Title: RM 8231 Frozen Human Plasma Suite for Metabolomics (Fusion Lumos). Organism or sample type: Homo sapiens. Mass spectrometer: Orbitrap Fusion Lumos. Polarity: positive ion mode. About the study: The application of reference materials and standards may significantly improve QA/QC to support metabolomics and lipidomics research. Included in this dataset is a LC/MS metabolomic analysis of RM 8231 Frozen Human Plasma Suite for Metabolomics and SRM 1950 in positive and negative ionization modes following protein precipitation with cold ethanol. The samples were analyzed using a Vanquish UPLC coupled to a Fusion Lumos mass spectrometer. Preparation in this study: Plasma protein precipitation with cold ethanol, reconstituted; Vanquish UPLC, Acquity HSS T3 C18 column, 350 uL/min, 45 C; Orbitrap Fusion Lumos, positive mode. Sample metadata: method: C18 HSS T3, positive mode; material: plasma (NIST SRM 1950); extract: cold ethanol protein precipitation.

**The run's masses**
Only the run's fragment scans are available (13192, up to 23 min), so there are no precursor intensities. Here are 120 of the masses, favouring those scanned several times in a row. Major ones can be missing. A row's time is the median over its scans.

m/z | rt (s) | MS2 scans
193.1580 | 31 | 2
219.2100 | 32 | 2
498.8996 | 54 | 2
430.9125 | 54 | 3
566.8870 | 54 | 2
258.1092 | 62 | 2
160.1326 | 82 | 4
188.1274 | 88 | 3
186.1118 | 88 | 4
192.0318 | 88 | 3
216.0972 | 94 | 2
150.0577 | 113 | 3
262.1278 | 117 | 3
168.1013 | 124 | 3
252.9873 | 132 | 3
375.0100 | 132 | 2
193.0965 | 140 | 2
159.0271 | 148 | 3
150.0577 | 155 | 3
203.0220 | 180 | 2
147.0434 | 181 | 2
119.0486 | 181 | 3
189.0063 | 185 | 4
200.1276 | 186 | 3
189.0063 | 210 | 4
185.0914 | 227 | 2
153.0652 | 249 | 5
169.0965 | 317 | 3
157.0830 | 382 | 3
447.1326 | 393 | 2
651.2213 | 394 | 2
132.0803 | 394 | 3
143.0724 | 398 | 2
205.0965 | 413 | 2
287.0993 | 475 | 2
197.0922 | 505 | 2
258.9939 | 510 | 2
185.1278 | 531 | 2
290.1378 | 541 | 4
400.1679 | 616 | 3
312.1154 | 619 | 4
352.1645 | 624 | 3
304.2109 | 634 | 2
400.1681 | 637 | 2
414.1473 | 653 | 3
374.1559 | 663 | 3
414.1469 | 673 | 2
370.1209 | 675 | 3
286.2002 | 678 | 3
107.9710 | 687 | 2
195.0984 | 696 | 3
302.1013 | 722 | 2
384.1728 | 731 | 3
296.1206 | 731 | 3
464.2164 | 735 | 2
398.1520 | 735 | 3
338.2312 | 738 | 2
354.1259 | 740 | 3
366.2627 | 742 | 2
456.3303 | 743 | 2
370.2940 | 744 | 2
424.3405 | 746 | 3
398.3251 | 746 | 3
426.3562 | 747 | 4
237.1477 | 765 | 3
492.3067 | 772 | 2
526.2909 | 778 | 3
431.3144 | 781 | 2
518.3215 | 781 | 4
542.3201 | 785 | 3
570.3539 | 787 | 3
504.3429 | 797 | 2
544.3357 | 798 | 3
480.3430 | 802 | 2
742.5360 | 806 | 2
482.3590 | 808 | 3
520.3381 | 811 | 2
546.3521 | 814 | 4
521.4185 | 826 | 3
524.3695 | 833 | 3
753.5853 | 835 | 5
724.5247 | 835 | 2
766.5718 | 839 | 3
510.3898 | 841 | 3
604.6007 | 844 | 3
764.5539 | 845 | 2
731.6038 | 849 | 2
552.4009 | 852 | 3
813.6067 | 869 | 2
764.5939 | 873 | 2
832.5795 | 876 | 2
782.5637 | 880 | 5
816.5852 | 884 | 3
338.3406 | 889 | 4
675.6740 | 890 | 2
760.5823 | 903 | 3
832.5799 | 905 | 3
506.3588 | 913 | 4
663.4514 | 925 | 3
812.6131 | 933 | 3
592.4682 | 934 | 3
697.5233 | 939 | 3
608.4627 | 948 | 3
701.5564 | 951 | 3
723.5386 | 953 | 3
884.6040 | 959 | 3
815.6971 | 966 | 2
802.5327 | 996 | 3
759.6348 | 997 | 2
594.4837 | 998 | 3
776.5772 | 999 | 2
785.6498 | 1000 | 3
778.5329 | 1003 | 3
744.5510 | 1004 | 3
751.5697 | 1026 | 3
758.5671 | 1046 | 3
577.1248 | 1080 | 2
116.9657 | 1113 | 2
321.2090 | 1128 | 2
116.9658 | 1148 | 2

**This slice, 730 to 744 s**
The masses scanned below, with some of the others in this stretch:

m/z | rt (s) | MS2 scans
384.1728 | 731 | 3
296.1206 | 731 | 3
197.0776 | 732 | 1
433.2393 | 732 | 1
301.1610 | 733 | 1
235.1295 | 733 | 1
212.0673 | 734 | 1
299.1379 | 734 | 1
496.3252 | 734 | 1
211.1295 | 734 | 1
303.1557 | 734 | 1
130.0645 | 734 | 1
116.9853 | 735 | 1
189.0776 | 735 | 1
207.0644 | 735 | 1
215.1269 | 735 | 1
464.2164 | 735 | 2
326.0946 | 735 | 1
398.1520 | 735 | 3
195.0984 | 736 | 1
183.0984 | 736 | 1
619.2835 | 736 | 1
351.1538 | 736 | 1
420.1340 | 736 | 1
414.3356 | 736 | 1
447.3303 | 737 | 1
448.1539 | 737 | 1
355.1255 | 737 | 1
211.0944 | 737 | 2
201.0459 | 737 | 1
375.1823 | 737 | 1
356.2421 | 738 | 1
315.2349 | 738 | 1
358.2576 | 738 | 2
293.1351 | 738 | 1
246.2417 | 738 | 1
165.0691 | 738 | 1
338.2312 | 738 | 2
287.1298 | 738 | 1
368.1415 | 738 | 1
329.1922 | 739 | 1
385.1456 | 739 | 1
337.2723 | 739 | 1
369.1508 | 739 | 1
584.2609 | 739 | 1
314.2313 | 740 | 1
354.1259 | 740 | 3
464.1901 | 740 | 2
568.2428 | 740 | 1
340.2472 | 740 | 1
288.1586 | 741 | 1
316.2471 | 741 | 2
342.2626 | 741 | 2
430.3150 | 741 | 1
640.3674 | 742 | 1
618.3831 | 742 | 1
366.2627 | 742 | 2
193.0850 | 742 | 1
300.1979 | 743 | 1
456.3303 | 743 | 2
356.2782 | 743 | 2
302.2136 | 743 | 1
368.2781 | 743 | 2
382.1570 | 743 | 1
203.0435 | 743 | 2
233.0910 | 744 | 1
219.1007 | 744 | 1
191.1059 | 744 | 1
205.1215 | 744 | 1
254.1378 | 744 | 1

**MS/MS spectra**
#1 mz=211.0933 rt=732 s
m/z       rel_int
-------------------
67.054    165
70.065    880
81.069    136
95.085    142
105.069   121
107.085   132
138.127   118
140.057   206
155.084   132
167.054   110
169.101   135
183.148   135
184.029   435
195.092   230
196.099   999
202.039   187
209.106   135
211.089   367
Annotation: Fragments with one fitting formula: 95.085 C7H11+, 81.069 C6H9+, 70.065 C4H8N+, 67.054 C5H7+. Often a marker: 70.065 (proline immonium); isomers are possible.

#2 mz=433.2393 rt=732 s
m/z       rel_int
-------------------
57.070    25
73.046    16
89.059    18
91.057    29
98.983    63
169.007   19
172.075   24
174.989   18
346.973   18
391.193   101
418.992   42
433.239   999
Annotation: Fragments with one fitting formula: 89.059 C4H9O2+, 57.070 C4H9+. Often a marker: 89.059 (polyethylene glycol unit); isomers are possible.

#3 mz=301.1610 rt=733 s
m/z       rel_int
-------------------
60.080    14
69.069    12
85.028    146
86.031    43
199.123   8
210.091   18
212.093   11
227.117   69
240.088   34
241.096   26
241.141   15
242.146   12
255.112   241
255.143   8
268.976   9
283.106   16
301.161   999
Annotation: Fragments with one fitting formula: 85.028 C4H5O2+, 69.069 C5H9+, 60.080 C3H10N+. Often a marker: 85.028 (the acylcarnitine marker); isomers are possible.

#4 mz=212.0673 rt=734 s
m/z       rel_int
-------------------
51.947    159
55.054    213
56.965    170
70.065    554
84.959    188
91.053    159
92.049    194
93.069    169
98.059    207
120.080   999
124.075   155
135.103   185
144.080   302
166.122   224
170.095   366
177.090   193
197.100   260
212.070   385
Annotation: Likely Indole-3-propionic acid, O=C(O)CCc1c[nH]c2ccccc12 (C11H11NO2, [M+Na]+). This ion alone may not settle the call.

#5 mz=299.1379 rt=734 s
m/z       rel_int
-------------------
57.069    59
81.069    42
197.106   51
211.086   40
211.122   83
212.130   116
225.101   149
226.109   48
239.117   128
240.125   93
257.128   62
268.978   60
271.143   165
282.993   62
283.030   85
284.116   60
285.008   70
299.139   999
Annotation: Losses from the precursor: CO to 271.143, C2H4O2 to 239.117. Candidate ion formulas, none certain: C17H19N2O3+, score 0.91. If right, neutral C17H18N2O3, [M+H]+. Under C17H19N2O3+: fragments: 271.143 C16H19N2O2+, 239.117 C15H15N2O+, 225.101 C14H13N2O+.

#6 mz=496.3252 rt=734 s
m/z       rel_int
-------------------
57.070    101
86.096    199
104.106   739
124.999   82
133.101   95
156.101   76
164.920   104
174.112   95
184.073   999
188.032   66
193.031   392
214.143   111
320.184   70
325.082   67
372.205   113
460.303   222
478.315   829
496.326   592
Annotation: Losses from the precursor: 2 H2O to 460.303. Fragments with one fitting formula: 156.101 C8H14NO2+, 133.101 C10H13+, 104.106 C5H14NO+, 86.096 C5H12N+, 57.070 C4H9+. Often a marker: 104.106 (choline); isomers are possible.

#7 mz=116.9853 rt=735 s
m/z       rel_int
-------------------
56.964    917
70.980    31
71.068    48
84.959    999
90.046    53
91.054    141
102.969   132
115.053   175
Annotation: Likely inorganic or metal-containing ion.

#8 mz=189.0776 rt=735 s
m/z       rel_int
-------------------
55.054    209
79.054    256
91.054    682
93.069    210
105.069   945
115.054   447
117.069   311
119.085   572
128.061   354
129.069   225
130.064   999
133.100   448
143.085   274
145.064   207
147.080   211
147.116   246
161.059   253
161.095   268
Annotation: Fragments with one fitting formula: 143.085 C11H11+, 130.064 C9H8N+, 119.085 C9H11+, 117.069 C9H9+, 115.054 C9H7+. Often a marker: 130.064 (indole methylene); isomers are possible.

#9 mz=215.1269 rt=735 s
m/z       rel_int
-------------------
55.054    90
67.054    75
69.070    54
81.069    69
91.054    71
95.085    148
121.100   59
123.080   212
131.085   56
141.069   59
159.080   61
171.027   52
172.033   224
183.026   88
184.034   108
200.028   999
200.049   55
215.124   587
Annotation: Fragments with one fitting formula: 123.080 C8H11O+, 95.085 C7H11+, 81.069 C6H9+, 67.054 C5H7+, 55.054 C4H7+.

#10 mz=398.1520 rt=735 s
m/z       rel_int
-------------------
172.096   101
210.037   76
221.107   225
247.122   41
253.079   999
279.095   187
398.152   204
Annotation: The ion is C21H24N3O3S+.

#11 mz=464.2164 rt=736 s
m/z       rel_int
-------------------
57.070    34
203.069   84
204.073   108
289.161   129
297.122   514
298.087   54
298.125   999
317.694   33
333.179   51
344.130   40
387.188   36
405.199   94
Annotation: The ion is C26H30N3O5+. This scan alone may not settle the call.

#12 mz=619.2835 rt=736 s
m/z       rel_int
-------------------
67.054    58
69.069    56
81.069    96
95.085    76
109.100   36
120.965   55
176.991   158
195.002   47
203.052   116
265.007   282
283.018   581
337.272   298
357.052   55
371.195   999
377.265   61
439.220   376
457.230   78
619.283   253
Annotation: Losses from the precursor: C6H12O6 to 439.220. Fragment formulas: 371.195 C19H32O5P+, 283.018 C6H13NaO9P+. C27H49NaO12P+; most likely C27H49O12P as [M+Na]+. No structure assigned.

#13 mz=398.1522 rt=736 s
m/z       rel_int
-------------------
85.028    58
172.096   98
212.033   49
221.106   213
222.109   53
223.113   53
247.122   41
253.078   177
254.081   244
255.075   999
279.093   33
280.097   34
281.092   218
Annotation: Assigned product ions: 255.075 C14H11N2O3+, 221.106 C15H13N2+. [M+H]+ of C21H23N3O3S; best candidate, uncertain: O=C(O)COCCN1CCN(C2=Nc3ccccc3Sc3ccccc32)CC1. Class: Benzothiazepines.
Structure candidates for C21H23N3O3S [M+H]+, most likely first: 64% O=C(O)COCCN1CCN(C2=Nc3ccccc3Sc3ccccc32)CC1 | 36% something else

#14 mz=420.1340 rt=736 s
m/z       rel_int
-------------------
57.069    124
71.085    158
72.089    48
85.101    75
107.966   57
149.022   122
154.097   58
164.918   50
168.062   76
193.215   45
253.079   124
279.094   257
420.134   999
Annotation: Appears at about the same time as scan 13, and the two masses fit one molecule, C21H23N3O3S, as [M+H]+ there and [M+Na]+ here. [M+Na]+ of C21H23N3O3S; best candidate, uncertain: O=C(O)COCCN1CCN(C2=Nc3ccccc3Sc3ccccc32)CC1. Class: Benzothiazepines. This ion alone may not settle the call.

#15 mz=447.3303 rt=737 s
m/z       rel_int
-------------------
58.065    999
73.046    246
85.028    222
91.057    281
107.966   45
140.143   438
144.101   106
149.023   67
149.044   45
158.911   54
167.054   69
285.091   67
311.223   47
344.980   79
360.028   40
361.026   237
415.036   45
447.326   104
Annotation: Fragments with one fitting formula: 144.101 C7H14NO2+, 140.143 C9H18N+, 85.028 C4H5O2+, 58.065 C3H8N+.

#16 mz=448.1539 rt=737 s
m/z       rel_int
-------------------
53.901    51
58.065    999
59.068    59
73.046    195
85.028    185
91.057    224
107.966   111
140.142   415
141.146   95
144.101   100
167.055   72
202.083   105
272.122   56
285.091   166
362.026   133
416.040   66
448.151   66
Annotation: Fragment formulas: 285.091 C14H19Cl2N2+, 144.101 C7H14NO2+, 140.142 C9H18N+, 85.028 C4H5O2+, 58.065 C3H8N+. C23H28Cl2N3O2+; most likely C23H27Cl2N3O2 as [M+H]+. No structure assigned.
Structure candidates for C23H27Cl2N3O2 [M+H]+, most likely first: 23% Aripiprazole, O=C1CCc2ccc(OCCCCN3CCN(c4cccc(Cl)c4Cl)CC3)cc2N1 | 77% something else

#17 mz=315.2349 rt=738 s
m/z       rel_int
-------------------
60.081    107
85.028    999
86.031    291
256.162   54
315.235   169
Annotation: The ion is C17H32NO4+. Class: Fatty Acyls. The selected precursor is its M+1 isotope peak.

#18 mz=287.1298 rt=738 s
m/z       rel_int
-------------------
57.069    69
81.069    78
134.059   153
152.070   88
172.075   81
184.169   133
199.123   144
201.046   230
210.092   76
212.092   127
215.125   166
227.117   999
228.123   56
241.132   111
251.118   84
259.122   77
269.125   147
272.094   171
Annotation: Fragments with one fitting formula: 81.069 C6H9+, 57.069 C4H9+.

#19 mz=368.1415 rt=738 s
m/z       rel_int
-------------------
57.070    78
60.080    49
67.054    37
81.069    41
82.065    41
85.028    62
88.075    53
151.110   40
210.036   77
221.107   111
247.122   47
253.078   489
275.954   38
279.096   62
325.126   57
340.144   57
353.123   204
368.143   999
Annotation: Fragments with one fitting formula: 88.075 C4H10NO+, 85.028 C4H5O2+, 82.065 C5H8N+, 60.080 C3H10N+, 57.070 C4H9+.

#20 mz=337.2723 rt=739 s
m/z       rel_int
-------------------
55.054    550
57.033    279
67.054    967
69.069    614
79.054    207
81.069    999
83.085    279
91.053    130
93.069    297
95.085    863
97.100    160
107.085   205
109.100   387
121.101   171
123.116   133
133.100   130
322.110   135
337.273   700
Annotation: Fragments: 81.069 C6H9+, 67.054 C5H7+. Probably MG 18:2, C21H38O4, as [M+H-H2O]+.

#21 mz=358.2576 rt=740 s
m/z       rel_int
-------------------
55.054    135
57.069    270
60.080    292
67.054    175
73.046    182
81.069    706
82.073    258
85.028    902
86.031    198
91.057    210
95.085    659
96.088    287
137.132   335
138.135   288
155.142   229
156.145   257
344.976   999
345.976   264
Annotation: Peaks explained: 95.085 C7H11+, 85.028 C4H5O2+, 81.069 C6H9+. CAR 12:1;O, C19H35NO5, [M+H]+; acylcarnitine by its class-specific fragments.

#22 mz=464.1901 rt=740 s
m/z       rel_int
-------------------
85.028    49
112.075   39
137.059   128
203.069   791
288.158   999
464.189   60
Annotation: Assigned ions: 288.158 C17H22NO3+, 203.069 C12H11O3+. The ion is C23H30NO9+. Class: Organooxygen compounds.

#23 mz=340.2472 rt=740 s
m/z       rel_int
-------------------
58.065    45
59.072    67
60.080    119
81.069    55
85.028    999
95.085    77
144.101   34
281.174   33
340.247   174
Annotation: Peaks explained: 95.085 C7H11+, 85.028 C4H5O2+, 60.080 C3H10N+. Fragments are those of a acylcarnitine. Mass fits CAR 12:2, C19H33NO4, as [M+H]+.

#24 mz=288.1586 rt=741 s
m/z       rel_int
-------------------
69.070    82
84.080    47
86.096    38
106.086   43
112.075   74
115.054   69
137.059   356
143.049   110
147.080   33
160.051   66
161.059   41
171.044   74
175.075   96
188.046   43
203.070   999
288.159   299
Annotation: Assigned product ions: 203.070 C12H11O3+, 137.059 C8H9O2+. The ion is C17H22NO3+. Class: Phenols.

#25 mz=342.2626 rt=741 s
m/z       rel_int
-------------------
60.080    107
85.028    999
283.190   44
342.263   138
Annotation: Fragments: 85.028 C4H5O2+, 60.080 C3H10N+. Fragments are those of a acylcarnitine. Mass fits CAR 12:1, C19H35NO4, as [M+H]+.

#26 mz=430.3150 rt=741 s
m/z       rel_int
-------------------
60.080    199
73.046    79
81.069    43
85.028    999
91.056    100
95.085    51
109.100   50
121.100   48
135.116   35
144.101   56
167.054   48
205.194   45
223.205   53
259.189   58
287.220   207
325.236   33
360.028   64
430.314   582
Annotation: Assigned ions: 287.220 C16H31O4+, 85.028 C4H5O2+. Level 3: CAR 16:1;O2 | C23H43NO6 | [M+H]+.

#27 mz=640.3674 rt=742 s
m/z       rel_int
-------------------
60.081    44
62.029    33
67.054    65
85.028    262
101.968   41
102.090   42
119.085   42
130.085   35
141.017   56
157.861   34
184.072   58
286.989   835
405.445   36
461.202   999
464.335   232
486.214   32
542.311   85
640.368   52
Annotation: Losses from the precursor: C6H8O6 to 464.335. C33H54NO11+; most likely C33H53NO11 as [M+H]+. No structure assigned. This scan alone may not settle the call.
Structure candidates for C33H53NO11 [M+H]+, most likely first: 10% C[N+](C)(C)CC(CC(=O)[O-])OC(=O)CCCC=CCC=CCC=CCC=CCCCCCOC1OC(C(=O)O)C(O)C(O)C1O (in silico) | 90% something else

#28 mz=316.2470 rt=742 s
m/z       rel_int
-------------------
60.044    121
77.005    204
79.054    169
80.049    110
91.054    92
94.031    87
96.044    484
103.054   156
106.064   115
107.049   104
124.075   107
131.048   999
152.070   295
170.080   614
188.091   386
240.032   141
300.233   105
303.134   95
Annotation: The ion is C17H34NO4+. This scan alone may not settle the call.

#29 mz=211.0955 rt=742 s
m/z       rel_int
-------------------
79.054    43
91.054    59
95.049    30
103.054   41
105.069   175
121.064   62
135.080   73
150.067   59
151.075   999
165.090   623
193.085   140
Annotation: Assigned ions: 193.085 C11H13O3+, 165.090 C10H13O2+, 151.075 C9H11O2+, 105.069 C8H9+. Level 3: related to the [M+H]+ ion of 46-dimethylcurvulinic acid, CC(=O)c1c(O)c(C)c(O)c(C)c1CC(=O)O, with -CO (-27.9949 Da). So [M+H]+ of C11H14O4. The link is tentative.

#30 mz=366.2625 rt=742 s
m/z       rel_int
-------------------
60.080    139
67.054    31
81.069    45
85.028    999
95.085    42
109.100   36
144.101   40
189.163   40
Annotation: Peaks explained: 85.028 C4H5O2+, 81.069 C6H9+, 60.080 C3H10N+. The ion is C21H36NO4+.

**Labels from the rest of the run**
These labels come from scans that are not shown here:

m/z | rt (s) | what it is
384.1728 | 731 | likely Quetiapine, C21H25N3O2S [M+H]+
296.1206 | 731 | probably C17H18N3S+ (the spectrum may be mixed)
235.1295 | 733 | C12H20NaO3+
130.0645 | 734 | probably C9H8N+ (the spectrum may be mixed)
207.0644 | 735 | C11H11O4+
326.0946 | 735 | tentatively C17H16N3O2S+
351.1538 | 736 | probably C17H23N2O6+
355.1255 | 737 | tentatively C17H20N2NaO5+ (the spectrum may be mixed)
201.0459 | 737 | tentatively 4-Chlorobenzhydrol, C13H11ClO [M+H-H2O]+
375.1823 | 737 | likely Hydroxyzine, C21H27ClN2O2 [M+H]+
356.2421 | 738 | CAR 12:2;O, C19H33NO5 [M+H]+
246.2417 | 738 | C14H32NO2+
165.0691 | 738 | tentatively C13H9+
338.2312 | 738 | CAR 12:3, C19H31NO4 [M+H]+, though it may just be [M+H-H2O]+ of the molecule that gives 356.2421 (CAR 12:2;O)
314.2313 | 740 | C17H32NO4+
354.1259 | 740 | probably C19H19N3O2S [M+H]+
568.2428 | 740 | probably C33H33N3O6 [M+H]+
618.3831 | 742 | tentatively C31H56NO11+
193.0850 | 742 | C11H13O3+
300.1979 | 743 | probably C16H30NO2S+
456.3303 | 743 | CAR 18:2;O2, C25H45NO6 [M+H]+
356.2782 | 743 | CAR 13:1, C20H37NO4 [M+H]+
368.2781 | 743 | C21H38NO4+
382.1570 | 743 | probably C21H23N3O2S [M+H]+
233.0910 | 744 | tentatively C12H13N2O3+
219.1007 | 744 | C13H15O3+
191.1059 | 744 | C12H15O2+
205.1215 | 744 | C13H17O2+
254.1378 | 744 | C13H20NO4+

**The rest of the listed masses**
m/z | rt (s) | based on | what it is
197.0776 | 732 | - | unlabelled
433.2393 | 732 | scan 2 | unlabelled
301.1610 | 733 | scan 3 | unlabelled
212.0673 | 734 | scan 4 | likely Indole-3-propionic acid, C11H11NO2 [M+Na]+
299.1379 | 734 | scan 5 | unlabelled
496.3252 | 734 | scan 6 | unlabelled
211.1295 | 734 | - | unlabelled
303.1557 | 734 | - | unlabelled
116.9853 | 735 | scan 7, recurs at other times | probably an inorganic or metal-containing ion (perhaps background, or a peak's tail)
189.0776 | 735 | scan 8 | unlabelled
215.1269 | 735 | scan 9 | unlabelled
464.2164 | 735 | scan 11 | probably C26H30N3O5+
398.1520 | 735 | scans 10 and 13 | tentatively O=C(O)COCCN1CCN(C2=Nc3ccccc3Sc3ccccc32)CC1, C21H23N3O3S [M+H]+
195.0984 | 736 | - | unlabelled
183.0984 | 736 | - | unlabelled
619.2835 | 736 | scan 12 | probably C27H49O12P [M+Na]+
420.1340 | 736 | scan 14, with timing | probably [M+Na]+ of the molecule that gives 398.1520 (tentatively O=C(O)COCCN1CCN(C2=Nc3ccccc3Sc3ccccc32)CC1)
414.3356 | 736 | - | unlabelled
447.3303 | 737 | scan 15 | unlabelled
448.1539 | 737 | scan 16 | probably C23H27Cl2N3O2 [M+H]+
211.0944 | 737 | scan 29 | probably C11H14O4 [M+H]+
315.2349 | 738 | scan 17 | perhaps an isotope peak of C17H32NO4+
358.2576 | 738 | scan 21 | CAR 12:1;O, C19H35NO5 [M+H]+
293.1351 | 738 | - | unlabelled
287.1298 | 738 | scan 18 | unlabelled
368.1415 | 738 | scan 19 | unlabelled
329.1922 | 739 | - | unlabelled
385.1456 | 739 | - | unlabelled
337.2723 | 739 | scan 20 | likely MG 18:2, C21H38O4 [M+H-H2O]+
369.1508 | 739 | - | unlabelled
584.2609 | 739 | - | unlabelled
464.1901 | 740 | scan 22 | C23H30NO9+
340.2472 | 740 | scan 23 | CAR 12:2, C19H33NO4 [M+H]+
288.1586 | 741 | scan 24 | C17H22NO3+
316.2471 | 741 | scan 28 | probably C17H34NO4+
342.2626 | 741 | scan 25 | CAR 12:1, C19H35NO4 [M+H]+
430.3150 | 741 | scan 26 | CAR 16:1;O2, C23H43NO6 [M+H]+
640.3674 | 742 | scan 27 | probably C33H53NO11 [M+H]+
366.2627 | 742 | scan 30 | C21H36NO4+
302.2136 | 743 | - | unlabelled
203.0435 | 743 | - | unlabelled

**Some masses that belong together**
- At 735 s, 2 masses probably come from one molecule, tentatively O=C(O)COCCN1CCN(C2=Nc3ccccc3Sc3ccccc32)CC1 (C21H23N3O3S): 398.1520 [M+H]+ and 420.1340 [M+Na]+.